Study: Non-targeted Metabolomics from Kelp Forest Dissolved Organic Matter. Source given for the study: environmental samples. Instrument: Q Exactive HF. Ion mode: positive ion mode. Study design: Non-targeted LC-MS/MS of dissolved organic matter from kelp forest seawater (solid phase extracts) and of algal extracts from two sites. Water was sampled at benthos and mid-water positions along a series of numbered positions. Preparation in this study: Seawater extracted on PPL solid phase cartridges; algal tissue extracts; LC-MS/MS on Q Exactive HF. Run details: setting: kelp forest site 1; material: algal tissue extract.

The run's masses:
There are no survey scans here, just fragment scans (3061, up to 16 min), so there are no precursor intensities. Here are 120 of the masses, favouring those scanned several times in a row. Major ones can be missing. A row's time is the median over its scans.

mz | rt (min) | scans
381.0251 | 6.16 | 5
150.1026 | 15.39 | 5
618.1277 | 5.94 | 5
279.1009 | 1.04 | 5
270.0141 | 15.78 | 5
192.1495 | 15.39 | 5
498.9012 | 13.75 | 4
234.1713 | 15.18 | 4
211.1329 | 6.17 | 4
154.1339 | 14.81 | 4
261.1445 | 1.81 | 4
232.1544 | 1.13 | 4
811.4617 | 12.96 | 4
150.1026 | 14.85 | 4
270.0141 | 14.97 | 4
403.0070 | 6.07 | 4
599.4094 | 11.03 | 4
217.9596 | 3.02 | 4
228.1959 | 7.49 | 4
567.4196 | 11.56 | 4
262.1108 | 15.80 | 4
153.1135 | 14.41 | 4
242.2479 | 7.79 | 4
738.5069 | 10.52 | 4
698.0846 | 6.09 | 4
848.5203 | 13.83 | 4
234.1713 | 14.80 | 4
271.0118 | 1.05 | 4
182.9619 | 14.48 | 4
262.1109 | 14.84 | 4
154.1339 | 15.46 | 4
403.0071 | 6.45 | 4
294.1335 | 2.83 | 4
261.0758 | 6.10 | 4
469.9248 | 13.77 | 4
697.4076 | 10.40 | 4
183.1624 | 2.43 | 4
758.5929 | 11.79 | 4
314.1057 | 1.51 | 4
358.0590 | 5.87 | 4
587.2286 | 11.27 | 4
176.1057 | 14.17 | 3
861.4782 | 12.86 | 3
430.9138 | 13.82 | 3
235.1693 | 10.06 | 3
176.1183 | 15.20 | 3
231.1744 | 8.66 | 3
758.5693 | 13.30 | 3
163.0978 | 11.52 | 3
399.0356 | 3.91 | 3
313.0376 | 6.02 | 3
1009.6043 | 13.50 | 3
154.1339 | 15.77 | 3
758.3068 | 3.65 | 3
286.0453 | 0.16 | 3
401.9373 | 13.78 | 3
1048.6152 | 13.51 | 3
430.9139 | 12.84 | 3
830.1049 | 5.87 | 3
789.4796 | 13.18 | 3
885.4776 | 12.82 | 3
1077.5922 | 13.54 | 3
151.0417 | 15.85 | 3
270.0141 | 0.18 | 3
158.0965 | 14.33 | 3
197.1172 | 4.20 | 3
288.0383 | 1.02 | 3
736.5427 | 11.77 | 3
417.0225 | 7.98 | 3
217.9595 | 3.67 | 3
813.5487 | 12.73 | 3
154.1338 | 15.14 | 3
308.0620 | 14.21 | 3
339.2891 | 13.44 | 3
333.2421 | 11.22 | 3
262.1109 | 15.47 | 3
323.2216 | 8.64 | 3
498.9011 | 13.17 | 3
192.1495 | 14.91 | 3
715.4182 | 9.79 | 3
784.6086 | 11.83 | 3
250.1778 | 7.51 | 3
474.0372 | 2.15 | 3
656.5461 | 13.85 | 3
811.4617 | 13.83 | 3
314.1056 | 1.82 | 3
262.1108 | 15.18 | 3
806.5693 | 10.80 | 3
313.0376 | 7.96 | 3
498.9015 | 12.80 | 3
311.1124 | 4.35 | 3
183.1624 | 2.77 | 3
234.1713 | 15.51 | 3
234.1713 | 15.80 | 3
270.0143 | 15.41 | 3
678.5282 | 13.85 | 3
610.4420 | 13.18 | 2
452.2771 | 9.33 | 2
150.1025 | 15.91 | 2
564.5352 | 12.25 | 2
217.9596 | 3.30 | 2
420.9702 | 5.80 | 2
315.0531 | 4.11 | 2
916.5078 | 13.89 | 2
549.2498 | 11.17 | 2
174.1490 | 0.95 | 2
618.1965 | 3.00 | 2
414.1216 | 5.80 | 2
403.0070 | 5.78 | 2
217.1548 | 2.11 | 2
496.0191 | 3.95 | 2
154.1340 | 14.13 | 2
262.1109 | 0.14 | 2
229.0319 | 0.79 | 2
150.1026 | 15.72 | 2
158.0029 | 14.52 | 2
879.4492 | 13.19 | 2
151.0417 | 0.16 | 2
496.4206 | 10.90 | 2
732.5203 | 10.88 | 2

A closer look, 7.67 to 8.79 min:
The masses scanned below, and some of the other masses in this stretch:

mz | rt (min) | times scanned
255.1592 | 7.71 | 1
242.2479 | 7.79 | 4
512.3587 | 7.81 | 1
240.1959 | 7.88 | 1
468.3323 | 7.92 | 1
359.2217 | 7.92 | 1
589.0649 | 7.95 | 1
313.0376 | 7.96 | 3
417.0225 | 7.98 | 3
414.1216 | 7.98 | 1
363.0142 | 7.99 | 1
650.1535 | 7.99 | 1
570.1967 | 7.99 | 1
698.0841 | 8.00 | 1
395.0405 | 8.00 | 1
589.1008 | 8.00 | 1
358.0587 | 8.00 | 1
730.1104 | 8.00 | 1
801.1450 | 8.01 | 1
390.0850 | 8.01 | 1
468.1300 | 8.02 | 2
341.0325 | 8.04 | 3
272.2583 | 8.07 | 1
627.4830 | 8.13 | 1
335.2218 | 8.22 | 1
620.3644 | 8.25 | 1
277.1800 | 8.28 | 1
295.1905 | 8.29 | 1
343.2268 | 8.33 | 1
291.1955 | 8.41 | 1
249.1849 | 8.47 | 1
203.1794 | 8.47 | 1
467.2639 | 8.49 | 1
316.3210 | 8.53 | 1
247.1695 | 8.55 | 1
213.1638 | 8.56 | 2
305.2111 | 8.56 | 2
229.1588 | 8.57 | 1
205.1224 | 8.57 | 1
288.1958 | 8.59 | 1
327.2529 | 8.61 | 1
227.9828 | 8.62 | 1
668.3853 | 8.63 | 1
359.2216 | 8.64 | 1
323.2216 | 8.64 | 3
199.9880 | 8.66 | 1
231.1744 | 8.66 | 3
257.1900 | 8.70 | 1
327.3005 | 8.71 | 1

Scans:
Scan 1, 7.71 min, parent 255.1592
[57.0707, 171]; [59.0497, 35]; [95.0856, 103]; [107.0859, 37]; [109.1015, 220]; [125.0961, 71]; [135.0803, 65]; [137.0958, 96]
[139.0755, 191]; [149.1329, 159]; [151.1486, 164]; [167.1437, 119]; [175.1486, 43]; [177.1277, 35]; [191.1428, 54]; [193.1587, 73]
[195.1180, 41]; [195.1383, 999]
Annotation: Likely formula C14H22O4 ([M+H]+, ion C14H23O4+).
Fragment ions: 195.1383 = C12H19O2+ (C2H4O2 lost); 193.1587 = C13H21O+ (CH2O3 lost); 191.1428 = C13H19O+ (CH2O2 + H2O lost); 175.1486 = C13H19+ (CH4O4 lost); 167.1437 = C11H19O+ (C3H4O3 lost); 151.1486 = C11H19+ (C3H4O4 lost); 149.1329 = C11H17+ (C3H6O4 lost); 139.0755 = C8H11O2+ (C6H12O2 lost); 137.0958 = C9H13O+ (C5H10O3 lost); 135.0803 = C9H11O+ (C5H12O3 lost); 125.0961 = C8H13O+ (C6H10O3 lost); 109.1015 = C8H13+ (C6H10O4 lost); 95.0856 = C7H11+ (C7H12O4 lost); 57.0707 = C4H9+ (C10H14O4 lost)

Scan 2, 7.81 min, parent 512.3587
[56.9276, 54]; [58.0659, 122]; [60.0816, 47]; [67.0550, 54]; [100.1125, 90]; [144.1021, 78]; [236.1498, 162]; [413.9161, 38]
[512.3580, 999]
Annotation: Small ions: 144.1021 C7H14NO2+, 100.1125 C6H14N+.

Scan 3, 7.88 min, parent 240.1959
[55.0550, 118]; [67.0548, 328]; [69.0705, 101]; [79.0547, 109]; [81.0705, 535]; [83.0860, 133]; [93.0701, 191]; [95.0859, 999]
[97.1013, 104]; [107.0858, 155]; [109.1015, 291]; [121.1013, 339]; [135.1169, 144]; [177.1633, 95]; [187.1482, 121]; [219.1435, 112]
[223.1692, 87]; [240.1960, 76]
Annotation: Composition C14H26NO2+; not identified further.
Fragment ions: 240.1960 = C14H26NO2+ (precursor); 223.1692 = C14H23O2+ (NH3 lost); 187.1482 = C14H19+ (2 H2O + NH3 lost); 177.1633 = C13H21+ (CH5NO2 lost); 135.1169 = C10H15+ (C4H11NO2 lost); 121.1013 = C9H13+ (C5H13NO2 lost); 109.1015 = C8H13+ (C6H13NO2 lost); 107.0858 = C8H11+ (C6H15NO2 lost); 97.1013 = C7H13+ (C7H13NO2 lost); 95.0859 = C7H11+ (C7H15NO2 lost); 93.0701 = C7H9+ (C7H17NO2 lost); 83.0860 = C6H11+ (C8H15NO2 lost); 81.0705 = C6H9+ (C8H17NO2 lost); 79.0547 = C6H7+ (C8H19NO2 lost); 69.0705 = C5H9+ (C9H17NO2 lost); 67.0548 = C5H7+ (C9H19NO2 lost); 55.0550 = C4H7+ (C10H19NO2 lost)

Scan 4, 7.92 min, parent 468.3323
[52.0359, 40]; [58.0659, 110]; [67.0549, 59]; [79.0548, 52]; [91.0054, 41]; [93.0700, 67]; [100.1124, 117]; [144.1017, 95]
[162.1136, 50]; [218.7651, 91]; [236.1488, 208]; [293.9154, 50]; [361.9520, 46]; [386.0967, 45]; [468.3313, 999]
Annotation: LDGTS 16:3, C26H45NO6, [M+H]+; lyso-DGTS or lyso-DGTA betaine lipid by its class-specific fragments. The chain is known only by its carbons and double bonds.
Fragment ions: 468.3313 = C26H46NO6+ (precursor); 162.1136 = C7H16NO3+; 144.1017 = C7H14NO2+; 100.1124 = C6H14N+; 93.0700 = C7H9+; 79.0548 = C6H7+; 67.0549 = C5H7+; 58.0659 = C3H8N+

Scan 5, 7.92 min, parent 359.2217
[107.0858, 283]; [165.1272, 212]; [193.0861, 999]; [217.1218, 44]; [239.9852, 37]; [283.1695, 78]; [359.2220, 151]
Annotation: Composition C22H31O4+; not identified further.
Fragment ions: 359.2220 = C22H31O4+ (precursor); 283.1695 = C19H23O2+ (C3H8O2 lost); 193.0861 = C11H13O3+ (C11H18O lost); 165.1272 = C11H17O+ (C11H14O3 lost); 107.0858 = C8H11+

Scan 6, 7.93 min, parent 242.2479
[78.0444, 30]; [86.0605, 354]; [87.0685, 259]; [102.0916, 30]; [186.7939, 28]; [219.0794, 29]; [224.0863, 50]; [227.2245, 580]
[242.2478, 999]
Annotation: Composition C15H32NO+; not identified further.
Fragment ions: 242.2478 = C15H32NO+ (precursor); 102.0916 = C5H12NO+ (C10H20 lost); 86.0605 = C4H8NO+ (C11H24 lost)

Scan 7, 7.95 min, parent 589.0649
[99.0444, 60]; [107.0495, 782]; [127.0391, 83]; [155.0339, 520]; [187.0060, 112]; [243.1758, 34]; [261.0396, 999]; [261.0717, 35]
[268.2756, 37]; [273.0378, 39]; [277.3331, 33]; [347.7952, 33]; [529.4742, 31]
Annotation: Small ions: 127.0391 C6H7O3+, 107.0495 C7H7O+, 99.0444 C5H7O2+.

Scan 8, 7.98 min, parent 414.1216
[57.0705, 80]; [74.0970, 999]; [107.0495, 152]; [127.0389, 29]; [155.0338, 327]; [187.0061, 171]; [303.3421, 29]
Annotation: Small ions: 107.0495 C7H7O+, 74.0970 C4H12N+, 57.0705 C4H9+.

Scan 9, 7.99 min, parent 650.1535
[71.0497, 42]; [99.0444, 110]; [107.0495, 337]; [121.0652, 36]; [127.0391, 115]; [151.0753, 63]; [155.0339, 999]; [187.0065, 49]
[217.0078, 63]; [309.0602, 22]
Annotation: Small ions: 127.0391 C6H7O3+, 107.0495 C7H7O+, 99.0444 C5H7O2+.

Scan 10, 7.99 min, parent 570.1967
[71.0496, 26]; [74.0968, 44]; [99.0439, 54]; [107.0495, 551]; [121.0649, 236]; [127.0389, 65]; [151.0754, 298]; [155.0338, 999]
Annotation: Small ions: 121.0649 C8H9O+, 107.0495 C7H7O+, 99.0439 C5H7O2+.

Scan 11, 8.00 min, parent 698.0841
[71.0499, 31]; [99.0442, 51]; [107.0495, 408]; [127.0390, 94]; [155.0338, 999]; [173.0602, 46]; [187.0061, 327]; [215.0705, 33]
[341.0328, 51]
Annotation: Small ions: 127.0390 C6H7O3+, 107.0495 C7H7O+, 99.0442 C5H7O2+.

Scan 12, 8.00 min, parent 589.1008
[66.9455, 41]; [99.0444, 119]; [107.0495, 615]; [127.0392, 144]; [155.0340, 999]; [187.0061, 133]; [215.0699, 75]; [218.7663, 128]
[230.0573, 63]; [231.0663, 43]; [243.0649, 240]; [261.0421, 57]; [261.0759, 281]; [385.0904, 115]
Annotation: Small ions: 127.0392 C6H7O3+, 107.0495 C7H7O+, 99.0444 C5H7O2+.

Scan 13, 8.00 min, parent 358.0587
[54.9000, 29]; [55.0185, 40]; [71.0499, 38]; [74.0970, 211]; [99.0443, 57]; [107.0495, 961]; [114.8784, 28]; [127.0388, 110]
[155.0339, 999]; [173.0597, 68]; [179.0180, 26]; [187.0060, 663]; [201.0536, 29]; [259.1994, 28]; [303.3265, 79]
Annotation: Candidate ion formulas, none certain: C17H13ClN3O4+ 0.40. Small ions: 107.0495 C7H7O+, 99.0443 C5H7O2+, 74.0970 C4H12N+.

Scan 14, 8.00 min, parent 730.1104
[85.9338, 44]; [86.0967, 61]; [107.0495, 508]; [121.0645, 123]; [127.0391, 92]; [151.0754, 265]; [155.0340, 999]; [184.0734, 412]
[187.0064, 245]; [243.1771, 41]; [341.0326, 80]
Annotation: Small ions: 127.0391 C6H7O3+, 107.0495 C7H7O+, 86.0967 C5H12N+.

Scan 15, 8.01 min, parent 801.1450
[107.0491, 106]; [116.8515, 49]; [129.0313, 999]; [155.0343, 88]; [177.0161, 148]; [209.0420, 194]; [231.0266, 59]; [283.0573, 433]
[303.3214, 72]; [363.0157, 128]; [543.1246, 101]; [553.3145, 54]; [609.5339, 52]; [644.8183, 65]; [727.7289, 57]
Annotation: Small ions: 155.0343 C7H7O4+, 107.0491 C7H7O+.

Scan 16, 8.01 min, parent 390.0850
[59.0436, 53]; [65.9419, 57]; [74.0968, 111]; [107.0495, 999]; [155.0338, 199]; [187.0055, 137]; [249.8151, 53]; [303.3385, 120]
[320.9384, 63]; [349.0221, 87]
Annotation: Neutral losses: C8H13NO5 to 187.0055. Small ions: 107.0495 C7H7O+, 74.0968 C4H12N+.

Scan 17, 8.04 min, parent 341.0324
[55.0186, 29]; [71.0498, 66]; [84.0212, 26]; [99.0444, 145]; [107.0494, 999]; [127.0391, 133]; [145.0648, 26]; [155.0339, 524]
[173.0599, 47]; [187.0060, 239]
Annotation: Best ion formula, uncertain: C14H13O8S+.
Possible structures for C14H12O8S [M+H]+ (probability): 7% O=C(O)c1cc(CCc2ccc(OS(=O)(=O)O)cc2)cc(=O)o1 (in silico); 4% O=C(Cc1ccc(OS(=O)(=O)O)cc1)c1c(O)cc(O)cc1O (in silico); 89% other
Fragment ions: 187.0060 = C7H7O4S+ (C7H6O4 lost); 173.0599 = C11H9O2+ (C3H4O6S lost); 155.0339 = C7H7O4+ (C7H6O4S lost); 127.0391 = C6H7O3+; 107.0494 = C7H7O+; 99.0444 = C5H7O2+; 71.0498 = C4H7O+

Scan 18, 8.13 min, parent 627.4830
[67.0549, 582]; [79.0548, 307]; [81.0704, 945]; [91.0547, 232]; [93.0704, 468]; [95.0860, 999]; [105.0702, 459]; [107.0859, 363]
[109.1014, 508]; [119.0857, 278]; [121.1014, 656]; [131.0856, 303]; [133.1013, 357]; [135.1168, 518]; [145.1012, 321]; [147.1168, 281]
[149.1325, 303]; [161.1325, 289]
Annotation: Likely formula C36H66O8 ([M+H]+, ion C36H67O8+).
Fragment ions: 161.1325 = C12H17+; 149.1325 = C11H17+; 147.1168 = C11H15+; 145.1012 = C11H13+; 135.1168 = C10H15+; 133.1013 = C10H13+; 131.0856 = C10H11+; 121.1014 = C9H13+; 119.0857 = C9H11+; 109.1014 = C8H13+; 107.0859 = C8H11+; 105.0702 = C8H9+; 95.0860 = C7H11+; 93.0704 = C7H9+; 91.0547 = C7H7+; 81.0704 = C6H9+; 79.0548 = C6H7+; 67.0549 = C5H7+

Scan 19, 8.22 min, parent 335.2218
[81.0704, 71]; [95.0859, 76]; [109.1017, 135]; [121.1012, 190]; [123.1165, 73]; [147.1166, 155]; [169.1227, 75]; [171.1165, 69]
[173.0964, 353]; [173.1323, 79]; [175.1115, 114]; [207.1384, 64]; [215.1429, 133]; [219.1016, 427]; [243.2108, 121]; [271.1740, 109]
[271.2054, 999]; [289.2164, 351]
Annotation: Likely formula C20H30O4 ([M+H]+, ion C20H31O4+).
Fragment ions: 289.2164 = C19H29O2+ (CH2O2 lost); 243.2108 = C18H27+ (C2H4O4 lost); 219.1016 = C13H15O3+ (C7H16O lost); 215.1429 = C15H19O+ (C5H12O3 lost); 207.1384 = C13H19O2+ (C7H12O2 lost); 175.1115 = C12H15O+ (C8H16O3 lost); 173.1323 = C13H17+ (C7H14O4 lost); 173.0964 = C12H13O+ (C8H18O3 lost); 171.1165 = C13H15+ (C7H16O4 lost); 169.1227 = C10H17O2+ (C10H14O2 lost); 147.1166 = C11H15+ (C9H16O4 lost); 123.1165 = C9H15+; 121.1012 = C9H13+; 109.1017 = C8H13+; 95.0859 = C7H11+; 81.0704 = C6H9+

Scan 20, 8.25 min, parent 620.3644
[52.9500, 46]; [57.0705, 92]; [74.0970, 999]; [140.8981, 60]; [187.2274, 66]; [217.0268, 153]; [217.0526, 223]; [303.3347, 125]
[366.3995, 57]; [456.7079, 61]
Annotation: Small ions: 74.0970 C4H12N+, 57.0705 C4H9+.

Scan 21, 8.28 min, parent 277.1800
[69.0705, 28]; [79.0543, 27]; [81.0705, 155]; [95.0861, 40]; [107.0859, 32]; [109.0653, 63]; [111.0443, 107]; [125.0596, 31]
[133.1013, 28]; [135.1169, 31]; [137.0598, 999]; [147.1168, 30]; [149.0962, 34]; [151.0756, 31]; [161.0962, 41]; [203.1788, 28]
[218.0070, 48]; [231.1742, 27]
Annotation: Composition C17H25O3+; not identified further.
Fragment ions: 161.0962 = C11H13O+ (C6H12O2 lost); 137.0598 = C8H9O2+ (C9H16O lost); 111.0443 = C6H7O2+ (C11H18O lost); 109.0653 = C7H9O+ (C10H16O2 lost); 95.0861 = C7H11+ (C10H14O3 lost); 81.0705 = C6H9+ (C11H16O3 lost)

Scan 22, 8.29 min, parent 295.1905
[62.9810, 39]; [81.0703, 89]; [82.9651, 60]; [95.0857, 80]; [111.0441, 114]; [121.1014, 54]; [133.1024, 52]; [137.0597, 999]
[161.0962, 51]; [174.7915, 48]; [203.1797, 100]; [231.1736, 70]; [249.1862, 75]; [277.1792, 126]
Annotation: Likely formula C17H26O4 ([M+H]+, ion C17H27O4+).
Fragment ions: 249.1862 = C16H25O2+ (CH2O2 lost); 203.1797 = C15H23+ (C2H4O4 lost); 161.0962 = C11H13O+ (C6H14O3 lost); 137.0597 = C8H9O2+ (C9H18O2 lost); 133.1024 = C10H13+ (C7H14O4 lost); 121.1014 = C9H13+ (C8H14O4 lost); 111.0441 = C6H7O2+ (C11H20O2 lost); 95.0857 = C7H11+; 81.0703 = C6H9+

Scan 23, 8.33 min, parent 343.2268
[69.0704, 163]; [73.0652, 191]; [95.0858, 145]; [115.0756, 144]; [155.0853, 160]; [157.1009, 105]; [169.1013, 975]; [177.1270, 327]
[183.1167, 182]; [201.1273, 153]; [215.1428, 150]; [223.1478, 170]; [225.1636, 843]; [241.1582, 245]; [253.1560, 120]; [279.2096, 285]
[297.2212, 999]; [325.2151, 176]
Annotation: Composition C22H31O3+; not identified further.
Fragment ions: 297.2212 = C21H29O+ (CH2O2 lost); 225.1636 = C17H21+ (C5H10O3 lost); 223.1478 = C17H19+ (C5H12O3 lost); 215.1428 = C15H19O+ (C7H12O2 lost); 201.1273 = C14H17O+ (C8H14O2 lost); 183.1167 = C14H15+ (C8H16O3 lost); 177.1270 = C12H17O+ (C10H14O2 lost); 169.1013 = C13H13+ (C9H18O3 lost); 157.1009 = C12H13+ (C10H18O3 lost); 155.0853 = C12H11+ (C10H20O3 lost); 115.0756 = C6H11O2+; 95.0858 = C7H11+; 73.0652 = C4H9O+; 69.0704 = C5H9+

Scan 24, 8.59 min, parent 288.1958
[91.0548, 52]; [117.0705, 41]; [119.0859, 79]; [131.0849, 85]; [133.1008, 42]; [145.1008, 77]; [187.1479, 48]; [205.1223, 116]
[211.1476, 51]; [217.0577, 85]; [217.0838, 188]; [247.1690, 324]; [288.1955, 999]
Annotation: Best ion formula, uncertain: C18H26NO2+.
Fragment ions: 288.1955 = C18H26NO2+ (precursor); 247.1690 = C16H23O2+ (C2H3N lost); 205.1223 = C13H17O2+ (C5H9N lost); 187.1479 = C14H19+ (C4H7NO2 lost); 145.1008 = C11H13+ (C7H13NO2 lost); 133.1008 = C10H13+ (C8H13NO2 lost); 119.0859 = C9H11+ (C9H15NO2 lost); 117.0705 = C9H9+ (C9H17NO2 lost); 91.0548 = C7H7+ (C11H19NO2 lost)

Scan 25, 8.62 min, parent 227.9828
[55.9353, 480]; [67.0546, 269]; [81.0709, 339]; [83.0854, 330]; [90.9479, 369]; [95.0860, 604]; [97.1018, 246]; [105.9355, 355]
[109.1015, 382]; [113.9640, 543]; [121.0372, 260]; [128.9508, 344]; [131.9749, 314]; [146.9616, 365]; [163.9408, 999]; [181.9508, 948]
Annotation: Probably not a sample metabolite as such: iron adduct ion, FeC6H8N2O4+.

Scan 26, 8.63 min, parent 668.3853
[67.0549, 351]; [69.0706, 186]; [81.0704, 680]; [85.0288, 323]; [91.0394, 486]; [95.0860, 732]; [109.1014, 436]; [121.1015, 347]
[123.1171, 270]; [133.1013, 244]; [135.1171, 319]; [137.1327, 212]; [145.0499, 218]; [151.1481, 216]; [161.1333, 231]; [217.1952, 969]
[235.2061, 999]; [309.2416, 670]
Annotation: Best ion formula, uncertain: C31H58NO14+.
Fragment ions: 235.2061 = C16H27O+; 217.1952 = C16H25+; 161.1333 = C12H17+; 151.1481 = C11H19+; 145.0499 = C6H9O4+; 137.1327 = C10H17+; 135.1171 = C10H15+; 133.1013 = C10H13+; 123.1171 = C9H15+; 121.1015 = C9H13+; 109.1014 = C8H13+; 95.0860 = C7H11+; 91.0394 = C3H7O3+; 85.0288 = C4H5O2+; 81.0704 = C6H9+; 69.0706 = C5H9+; 67.0549 = C5H7+

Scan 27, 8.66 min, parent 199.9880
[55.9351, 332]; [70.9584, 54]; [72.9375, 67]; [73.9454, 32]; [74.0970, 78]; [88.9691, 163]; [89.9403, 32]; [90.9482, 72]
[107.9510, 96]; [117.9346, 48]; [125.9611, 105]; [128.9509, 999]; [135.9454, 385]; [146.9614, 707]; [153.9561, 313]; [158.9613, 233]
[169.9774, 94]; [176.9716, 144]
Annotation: Likely inorganic or metal-containing ion.

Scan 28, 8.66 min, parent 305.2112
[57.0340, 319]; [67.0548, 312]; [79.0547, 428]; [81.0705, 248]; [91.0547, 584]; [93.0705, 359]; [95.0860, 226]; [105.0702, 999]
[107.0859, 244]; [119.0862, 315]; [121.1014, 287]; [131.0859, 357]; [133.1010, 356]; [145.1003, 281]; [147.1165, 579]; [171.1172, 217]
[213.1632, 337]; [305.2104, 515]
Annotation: A weak lead: MG 16:4, C19H30O4, [M+H-H2O]+.
Fragment ions: 305.2104 = C19H29O3+ (precursor); 171.1172 = C13H15+ (C6H14O3 lost); 147.1165 = C11H15+ (C8H14O3 lost); 133.1010 = C10H13+ (C9H16O3 lost); 131.0859 = C10H11+ (C9H18O3 lost); 121.1014 = C9H13+ (C10H16O3 lost); 119.0862 = C9H11+ (C10H18O3 lost); 107.0859 = C8H11+ (C11H18O3 lost); 105.0702 = C8H9+; 95.0860 = C7H11+; 93.0705 = C7H9+; 91.0547 = C7H7+; 81.0705 = C6H9+; 79.0547 = C6H7+; 67.0548 = C5H7+; 57.0340 = C3H5O+

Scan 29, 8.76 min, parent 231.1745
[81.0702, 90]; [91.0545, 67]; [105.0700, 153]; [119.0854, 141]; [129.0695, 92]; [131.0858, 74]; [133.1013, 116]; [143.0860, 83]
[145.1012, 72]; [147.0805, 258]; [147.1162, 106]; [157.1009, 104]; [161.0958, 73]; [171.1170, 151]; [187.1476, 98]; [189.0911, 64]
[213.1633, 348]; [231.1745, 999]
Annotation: Composition C16H23O+; not identified further.
Fragment ions: 231.1745 = C16H23O+ (precursor); 171.1170 = C13H15+ (C3H8O lost); 161.0958 = C11H13O+ (C5H10 lost); 157.1009 = C12H13+ (C4H10O lost); 147.0805 = C10H11O+ (C6H12 lost); 145.1012 = C11H13+ (C5H10O lost); 143.0860 = C11H11+ (C5H12O lost); 133.1013 = C10H13+ (C6H10O lost); 131.0858 = C10H11+ (C6H12O lost); 129.0695 = C10H9+ (C6H14O lost); 119.0854 = C9H11+ (C7H12O lost); 105.0700 = C8H9+ (C8H14O lost); 91.0545 = C7H7+ (C9H16O lost); 81.0702 = C6H9+ (C10H14O lost)

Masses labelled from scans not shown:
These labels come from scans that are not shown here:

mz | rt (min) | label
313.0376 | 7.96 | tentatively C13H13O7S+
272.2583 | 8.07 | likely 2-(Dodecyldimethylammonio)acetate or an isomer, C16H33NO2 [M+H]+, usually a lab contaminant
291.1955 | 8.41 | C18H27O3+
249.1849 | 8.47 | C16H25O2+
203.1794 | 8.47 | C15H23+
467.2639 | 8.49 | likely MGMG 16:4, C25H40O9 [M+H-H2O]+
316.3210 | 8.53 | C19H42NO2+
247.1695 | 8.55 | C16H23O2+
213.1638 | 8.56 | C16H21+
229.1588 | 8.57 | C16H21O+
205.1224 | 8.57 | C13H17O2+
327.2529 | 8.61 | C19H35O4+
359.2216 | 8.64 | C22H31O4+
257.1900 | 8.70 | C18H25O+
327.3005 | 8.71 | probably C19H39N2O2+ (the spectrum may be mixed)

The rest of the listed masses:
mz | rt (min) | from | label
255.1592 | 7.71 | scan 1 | probably C14H22O4 [M+H]+
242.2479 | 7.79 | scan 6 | C15H32NO+
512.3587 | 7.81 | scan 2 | no label
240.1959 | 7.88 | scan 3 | C14H26NO2+
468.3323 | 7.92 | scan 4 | LDGTS 16:3, C26H45NO6 [M+H]+
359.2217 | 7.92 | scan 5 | C22H31O4+
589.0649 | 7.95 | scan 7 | no label
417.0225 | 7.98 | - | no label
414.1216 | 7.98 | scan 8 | no label
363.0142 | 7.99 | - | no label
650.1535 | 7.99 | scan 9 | no label
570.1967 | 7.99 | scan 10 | no label
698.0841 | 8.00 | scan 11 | no label
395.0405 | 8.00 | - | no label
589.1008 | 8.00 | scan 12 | no label
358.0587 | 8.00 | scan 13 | no label
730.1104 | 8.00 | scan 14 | no label
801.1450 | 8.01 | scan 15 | no label
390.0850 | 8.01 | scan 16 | no label
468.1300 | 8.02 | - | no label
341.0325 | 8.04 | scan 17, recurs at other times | tentatively C14H13O8S+ (perhaps background, or a peak's tail)
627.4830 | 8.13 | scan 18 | probably C36H66O8 [M+H]+
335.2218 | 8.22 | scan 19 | probably C20H30O4 [M+H]+
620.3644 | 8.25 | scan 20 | no label
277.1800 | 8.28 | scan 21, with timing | probably [M+H-H2O]+ of the molecule that gives 295.1905 (C17H26O4)
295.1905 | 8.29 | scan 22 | probably C17H26O4 [M+H]+
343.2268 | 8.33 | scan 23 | C22H31O3+
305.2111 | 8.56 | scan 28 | tentatively MG 16:4, C19H30O4 [M+H-H2O]+
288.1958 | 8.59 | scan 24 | tentatively C18H26NO2+
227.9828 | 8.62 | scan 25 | probably an iron adduct ion
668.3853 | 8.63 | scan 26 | tentatively C31H58NO14+
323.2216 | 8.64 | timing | probably [M+H]+ of the molecule that gives 305.2111 (tentatively MG 16:4)
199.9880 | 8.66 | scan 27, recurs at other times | probably an inorganic or metal-containing ion (perhaps background, or a peak's tail)
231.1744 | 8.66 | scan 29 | C16H23O+

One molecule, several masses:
- At 8.29 min, 2 masses probably come from one molecule, C17H26O4: 295.1905 [M+H]+ and 277.1800 [M+H-H2O]+.
- At 8.56 min, 2 masses probably come from one molecule, tentatively MG 16:4 (C19H30O4): 305.2111 [M+H-H2O]+ and 323.2216 [M+H]+.